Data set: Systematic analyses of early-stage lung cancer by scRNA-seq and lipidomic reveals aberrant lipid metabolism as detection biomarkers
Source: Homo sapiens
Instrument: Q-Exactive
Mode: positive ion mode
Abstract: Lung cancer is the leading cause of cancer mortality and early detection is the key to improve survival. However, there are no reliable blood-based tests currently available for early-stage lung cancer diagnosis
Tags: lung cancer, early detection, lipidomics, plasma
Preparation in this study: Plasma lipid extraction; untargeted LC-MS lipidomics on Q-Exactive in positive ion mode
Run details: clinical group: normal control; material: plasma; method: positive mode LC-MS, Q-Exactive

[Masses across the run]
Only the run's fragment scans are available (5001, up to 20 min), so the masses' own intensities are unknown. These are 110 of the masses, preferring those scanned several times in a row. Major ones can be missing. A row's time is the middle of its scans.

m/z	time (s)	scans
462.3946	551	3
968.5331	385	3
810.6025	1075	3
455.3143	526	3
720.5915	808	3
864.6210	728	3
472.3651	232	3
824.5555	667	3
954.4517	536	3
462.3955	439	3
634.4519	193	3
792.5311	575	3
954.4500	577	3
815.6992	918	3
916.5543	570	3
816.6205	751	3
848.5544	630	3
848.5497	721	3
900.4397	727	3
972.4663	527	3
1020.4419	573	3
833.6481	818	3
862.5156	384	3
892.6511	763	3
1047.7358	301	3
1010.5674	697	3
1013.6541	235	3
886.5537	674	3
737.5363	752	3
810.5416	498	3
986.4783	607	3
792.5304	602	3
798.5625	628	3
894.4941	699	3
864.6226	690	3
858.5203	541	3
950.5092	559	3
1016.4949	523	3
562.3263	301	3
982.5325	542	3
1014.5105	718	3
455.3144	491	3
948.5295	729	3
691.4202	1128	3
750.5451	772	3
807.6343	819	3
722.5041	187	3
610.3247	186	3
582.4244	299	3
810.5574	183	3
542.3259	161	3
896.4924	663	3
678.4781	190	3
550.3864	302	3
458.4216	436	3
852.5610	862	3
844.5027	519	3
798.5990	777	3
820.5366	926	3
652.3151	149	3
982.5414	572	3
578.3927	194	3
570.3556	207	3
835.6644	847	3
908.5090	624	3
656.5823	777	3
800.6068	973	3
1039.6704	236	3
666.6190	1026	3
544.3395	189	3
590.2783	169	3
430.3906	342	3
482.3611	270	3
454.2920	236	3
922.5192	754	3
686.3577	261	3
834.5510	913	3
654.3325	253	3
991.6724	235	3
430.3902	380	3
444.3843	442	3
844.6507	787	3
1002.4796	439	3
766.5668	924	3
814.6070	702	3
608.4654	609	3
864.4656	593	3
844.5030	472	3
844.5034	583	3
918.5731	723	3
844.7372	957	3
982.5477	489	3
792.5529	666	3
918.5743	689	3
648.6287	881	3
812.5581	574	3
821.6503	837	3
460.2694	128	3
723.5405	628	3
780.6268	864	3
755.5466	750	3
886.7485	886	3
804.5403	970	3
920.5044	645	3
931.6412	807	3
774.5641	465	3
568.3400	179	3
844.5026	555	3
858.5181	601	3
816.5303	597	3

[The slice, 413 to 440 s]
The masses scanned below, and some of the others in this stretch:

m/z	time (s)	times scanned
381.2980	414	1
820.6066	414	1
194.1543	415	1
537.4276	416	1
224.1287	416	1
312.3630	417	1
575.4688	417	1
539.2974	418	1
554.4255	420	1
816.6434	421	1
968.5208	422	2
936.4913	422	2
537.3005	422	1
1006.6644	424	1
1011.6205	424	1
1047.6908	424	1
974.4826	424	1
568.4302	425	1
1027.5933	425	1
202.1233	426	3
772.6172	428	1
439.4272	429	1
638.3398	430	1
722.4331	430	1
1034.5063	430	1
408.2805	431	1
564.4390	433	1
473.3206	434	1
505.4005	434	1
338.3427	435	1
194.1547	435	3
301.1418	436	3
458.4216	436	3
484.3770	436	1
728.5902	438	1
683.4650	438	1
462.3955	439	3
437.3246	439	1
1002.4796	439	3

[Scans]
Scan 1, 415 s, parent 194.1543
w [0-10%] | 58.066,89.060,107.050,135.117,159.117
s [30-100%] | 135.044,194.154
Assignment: Likely formula C12H19NO ([M+H]+, ion C12H20NO+).

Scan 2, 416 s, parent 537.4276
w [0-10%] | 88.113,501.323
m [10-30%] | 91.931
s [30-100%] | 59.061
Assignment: By mass alone: 88.113 C5H14N+, 59.061 C2H7N2+. Formula: undetermined. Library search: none.

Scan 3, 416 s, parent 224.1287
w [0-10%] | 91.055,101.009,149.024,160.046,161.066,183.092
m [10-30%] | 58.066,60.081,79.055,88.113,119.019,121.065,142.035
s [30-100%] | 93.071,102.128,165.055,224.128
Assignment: Ion formula C12H18NO3+; adduct and structure open. (p = 1.00).
Peaks: 224.128 = precursor; 165.055 = C9H9O3+ (C3H9N lost); 121.065 = C8H9O+; 93.071 = C7H9+; 91.055 = C7H7+; 88.113 = C5H14N+; 79.055 = C6H7+; 60.081 = C3H10N+; 58.066 = C3H8N+

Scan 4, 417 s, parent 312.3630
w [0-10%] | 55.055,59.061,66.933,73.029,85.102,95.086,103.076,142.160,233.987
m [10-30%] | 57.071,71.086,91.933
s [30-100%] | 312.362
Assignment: Likely formula C21H45N ([M+H]+, ion C21H46N+). (p = 0.79).
Peaks: 312.362 = precursor; 142.160 = C9H20N+; 85.102 = C6H13+; 71.086 = C5H11+; 57.071 = C4H9+; 55.055 = C4H7+

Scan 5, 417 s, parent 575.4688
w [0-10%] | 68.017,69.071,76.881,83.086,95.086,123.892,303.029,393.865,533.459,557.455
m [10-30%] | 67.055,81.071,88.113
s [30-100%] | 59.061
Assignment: Best ion formula, uncertain: C36H63O5+. Much of the strong signal is not assigned to this ion.

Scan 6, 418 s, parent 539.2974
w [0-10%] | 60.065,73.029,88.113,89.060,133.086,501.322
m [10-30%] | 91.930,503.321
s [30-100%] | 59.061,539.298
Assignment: Precursor loses HCl to 503.321. By mass alone: 89.060 C4H9O2+, 88.113 C5H14N+, 73.029 C3H5O2+, 59.061 C2H7N2+. Formula: undetermined. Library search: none.

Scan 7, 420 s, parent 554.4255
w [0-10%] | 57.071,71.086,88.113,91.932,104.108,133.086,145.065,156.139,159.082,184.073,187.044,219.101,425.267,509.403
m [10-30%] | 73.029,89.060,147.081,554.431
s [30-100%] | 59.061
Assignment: By mass alone: 104.108 C5H14NO+, 89.060 C4H9O2+, 88.113 C5H14N+, 73.029 C3H5O2+, 71.086 C5H11+, 59.061 C2H7N2+, 57.071 C4H9+. Formula: undetermined. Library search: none.

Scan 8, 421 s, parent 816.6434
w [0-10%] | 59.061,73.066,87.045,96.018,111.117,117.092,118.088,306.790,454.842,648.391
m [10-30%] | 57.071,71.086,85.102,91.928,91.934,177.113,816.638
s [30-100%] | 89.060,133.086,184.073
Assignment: By mass alone: 89.060 C4H9O2+, 87.045 C4H7O2+, 85.102 C6H13+, 71.086 C5H11+, 59.061 C2H7N2+, 57.071 C4H9+. Formula: undetermined. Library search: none.

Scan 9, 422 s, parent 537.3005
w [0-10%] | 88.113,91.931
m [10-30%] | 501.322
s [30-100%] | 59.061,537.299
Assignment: By mass alone: 88.113 C5H14N+, 59.061 C2H7N2+. Formula: undetermined. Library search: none.

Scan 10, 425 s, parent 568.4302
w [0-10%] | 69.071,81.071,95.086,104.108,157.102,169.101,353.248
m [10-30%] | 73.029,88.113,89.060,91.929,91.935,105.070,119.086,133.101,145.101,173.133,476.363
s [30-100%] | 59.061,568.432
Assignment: By mass alone: 119.086 C9H11+, 105.070 C8H9+, 104.108 C5H14NO+, 95.086 C7H11+, 89.060 C4H9O2+, 88.113 C5H14N+, 81.071 C6H9+, 73.029 C3H5O2+, 69.071 C5H9+, 59.061 C2H7N2+. Candidate ion formulas, none certain: C31H58N3O6+ 0.10. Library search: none.

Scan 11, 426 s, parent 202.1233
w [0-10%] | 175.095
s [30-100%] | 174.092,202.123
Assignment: [M+H]+ of C13H15NO; best candidate, uncertain: 6-ethoxy-2,4-dimethylquinoline, CCOc1ccc2nc(C)cc(C)c2c1. (p = 0.66).
Peaks: 202.123 = precursor; 174.092 = C11H12NO+ (C2H4 lost)
Possible structures for C13H15NO [M+H]+ (probability): 0.66 6-ethoxy-2,4-dimethylquinoline, CCOc1ccc2nc(C)cc(C)c2c1; 0.34 none of these

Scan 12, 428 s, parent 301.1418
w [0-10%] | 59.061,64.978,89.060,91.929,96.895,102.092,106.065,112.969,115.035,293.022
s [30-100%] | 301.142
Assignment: By mass alone: 106.065 C7H8N+, 89.060 C4H9O2+, 59.061 C2H7N2+. Formula: undetermined. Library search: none.

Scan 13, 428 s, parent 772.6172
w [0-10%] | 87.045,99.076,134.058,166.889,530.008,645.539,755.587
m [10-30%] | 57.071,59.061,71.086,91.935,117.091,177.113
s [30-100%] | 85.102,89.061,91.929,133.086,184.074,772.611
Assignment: By mass alone: 89.061 C4H9O2+, 87.045 C4H7O2+, 85.102 C6H13+, 71.086 C5H11+, 59.061 C2H7N2+, 57.071 C4H9+. Formula: undetermined. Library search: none.

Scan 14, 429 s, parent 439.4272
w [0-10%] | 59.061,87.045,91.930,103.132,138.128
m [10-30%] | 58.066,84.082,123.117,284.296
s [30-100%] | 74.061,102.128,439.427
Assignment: [M+H]+ of C27H54N2O2; a weak lead is CCCCCCCCCCCCCCCCCC(=O)NC1CC(C)(C)N(O)C(C)(C)C1 or something close to it. (p = 0.57).
Peaks: 439.427 = precursor; 284.296 = C18H38NO+; 138.128 = C9H16N+; 123.117 = C9H15+; 102.128 = C6H16N+; 87.045 = C4H7O2+; 84.082 = C5H10N+; 74.061 = C3H8NO+; 59.061 = C2H7N2+; 58.066 = C3H8N+

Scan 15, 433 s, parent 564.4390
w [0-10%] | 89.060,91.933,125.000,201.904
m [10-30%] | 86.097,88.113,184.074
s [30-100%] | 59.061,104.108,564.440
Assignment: Likely formula C30H62NO6P ([M+H]+, ion C30H63NO6P+). (p = 0.90).
Peaks: 564.440 = precursor; 125.000 = C2H6O4P+; 104.108 = C5H14NO+; 88.113 = C5H14N+; 86.097 = C5H12N+

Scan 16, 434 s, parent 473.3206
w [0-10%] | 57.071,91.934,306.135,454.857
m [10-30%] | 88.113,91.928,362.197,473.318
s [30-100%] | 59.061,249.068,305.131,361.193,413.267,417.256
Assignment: Likely formula C29H45O3P ([M+H]+, ion C29H46O3P+). A better scan would help confirm this. (p = 0.70).
Peaks: 473.318 = precursor; 417.256 = C25H38O3P+ (C4H8 lost); 361.193 = C21H30O3P+; 305.131 = C17H22O3P+; 249.068 = C13H14O3P+; 57.071 = C4H9+
Possible structures for C29H45O3P [M+H]+ (probability): 0.17 bis(2,4-ditert-butylphenyl) methyl phosphite, COP(Oc1ccc(C(C)(C)C)cc1C(C)(C)C)Oc1ccc(C(C)(C)C)cc1C(C)(C)C; 0.15 CC(C)(C)c1ccc(OP(C)(=O)Oc2ccc(C(C)(C)C)cc2C(C)(C)C)c(C(C)(C)C)c1; 0.68 none of these

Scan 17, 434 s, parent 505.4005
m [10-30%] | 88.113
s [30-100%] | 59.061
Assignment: Best ion formula, uncertain: C30H53N2O4+. Another ion of the same compound would help confirm this. (p = 0.65).
Peaks: 88.113 = C5H14N+; 59.061 = C2H7N2+

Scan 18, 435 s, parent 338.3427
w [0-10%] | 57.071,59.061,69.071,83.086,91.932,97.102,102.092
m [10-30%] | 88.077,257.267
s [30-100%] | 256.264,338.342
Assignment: [M+H]+ of C22H43NO; probably N-cyclohexylhexadecanamide, CCCCCCCCCCCCCCCC(=O)NC1CCCCC1 or a near isomer. (p = 0.72). Class: Fatty Acyls.
Peaks: 338.342 = precursor; 256.264 = C16H34NO+ (C6H10 lost); 102.092 = C5H12NO+; 97.102 = C7H13+; 88.077 = C4H10NO+; 83.086 = C6H11+; 69.071 = C5H9+; 57.071 = C4H9+

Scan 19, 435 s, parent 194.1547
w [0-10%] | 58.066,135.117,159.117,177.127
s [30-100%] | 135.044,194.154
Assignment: Likely formula C12H19NO ([M+H]+, ion C12H20NO+).

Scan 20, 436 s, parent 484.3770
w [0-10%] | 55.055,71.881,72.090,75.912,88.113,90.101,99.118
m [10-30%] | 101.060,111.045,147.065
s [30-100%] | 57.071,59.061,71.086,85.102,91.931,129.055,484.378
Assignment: Best ion formula, uncertain: C29H51NNaO3+. Another ion of the same compound would help confirm this. (p = 0.89).
Peaks: 484.378 = precursor; 129.055 = C6H9O3+; 111.045 = C6H7O2+; 101.060 = C5H9O2+; 99.118 = C7H15+; 88.113 = C5H14N+; 85.102 = C6H13+; 71.086 = C5H11+; 57.071 = C4H9+; 55.055 = C4H7+

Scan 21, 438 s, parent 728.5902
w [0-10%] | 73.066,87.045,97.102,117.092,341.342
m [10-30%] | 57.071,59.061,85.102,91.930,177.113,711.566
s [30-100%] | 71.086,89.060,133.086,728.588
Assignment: [M+NH4]+ of C38H78O11; a weak lead is CCCCCCCCCCCCCCCCCCOCCOCCOCCOCCOCCOCCOCCOCCOCCOCCO or something close to it. (p = 0.56).
Peaks: 728.588 = precursor; 711.566 = C38H79O11+ (NH3 lost); 341.342 = C22H45O2+; 117.092 = C6H13O2+; 97.102 = C7H13+; 87.045 = C4H7O2+; 85.102 = C6H13+; 73.066 = C4H9O+; 71.086 = C5H11+; 57.071 = C4H9+

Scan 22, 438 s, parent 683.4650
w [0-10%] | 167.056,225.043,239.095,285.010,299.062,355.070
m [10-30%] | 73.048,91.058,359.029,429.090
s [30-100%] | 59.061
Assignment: Likely siloxane background ion. (p = 0.95)

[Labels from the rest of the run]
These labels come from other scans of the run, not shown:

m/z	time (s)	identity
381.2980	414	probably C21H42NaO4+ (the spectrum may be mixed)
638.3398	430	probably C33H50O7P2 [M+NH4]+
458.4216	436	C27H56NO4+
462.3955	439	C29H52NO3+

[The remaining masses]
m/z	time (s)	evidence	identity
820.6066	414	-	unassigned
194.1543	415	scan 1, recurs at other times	probably C12H19NO [M+H]+ (perhaps background, or a peak's tail)
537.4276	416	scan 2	unassigned
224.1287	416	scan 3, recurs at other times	C12H18NO3+ (perhaps background, or a peak's tail)
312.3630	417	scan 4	probably C21H45N [M+H]+
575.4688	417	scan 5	tentatively C36H63O5+ (the spectrum may be mixed)
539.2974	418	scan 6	unassigned
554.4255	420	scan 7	unassigned
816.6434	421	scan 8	unassigned
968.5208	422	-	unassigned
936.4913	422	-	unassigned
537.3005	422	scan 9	unassigned
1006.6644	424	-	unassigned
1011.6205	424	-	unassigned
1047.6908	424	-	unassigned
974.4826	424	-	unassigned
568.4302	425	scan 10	unassigned
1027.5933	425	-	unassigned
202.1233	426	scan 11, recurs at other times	tentatively 6-ethoxy-2,4-dimethylquinoline, C13H15NO [M+H]+ (perhaps background, or a peak's tail)
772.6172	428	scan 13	unassigned
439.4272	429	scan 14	tentatively CCCCCCCCCCCCCCCCCC(=O)NC1CC(C)(C)N(O)C(C)(C)C1 or an isomer, C27H54N2O2 [M+H]+, usually a lab contaminant
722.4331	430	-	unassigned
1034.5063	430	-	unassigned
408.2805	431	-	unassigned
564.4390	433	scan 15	probably C30H62NO6P [M+H]+
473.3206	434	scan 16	probably C29H45O3P [M+H]+
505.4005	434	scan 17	tentatively C30H53N2O4+
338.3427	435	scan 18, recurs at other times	likely N-cyclohexylhexadecanamide or an isomer, C22H43NO [M+H]+, usually a lab contaminant (perhaps background, or a peak's tail)
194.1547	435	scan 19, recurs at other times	probably C12H19NO [M+H]+ (perhaps background, or a peak's tail)
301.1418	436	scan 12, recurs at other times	unassigned (perhaps background, or a peak's tail)
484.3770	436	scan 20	tentatively C29H51NNaO3+
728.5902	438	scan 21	tentatively CCCCCCCCCCCCCCCCCCOCCOCCOCCOCCOCCOCCOCCOCCOCCOCCO or an isomer, C38H78O11 [M+NH4]+, usually a lab contaminant
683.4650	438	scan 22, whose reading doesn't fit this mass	unassigned
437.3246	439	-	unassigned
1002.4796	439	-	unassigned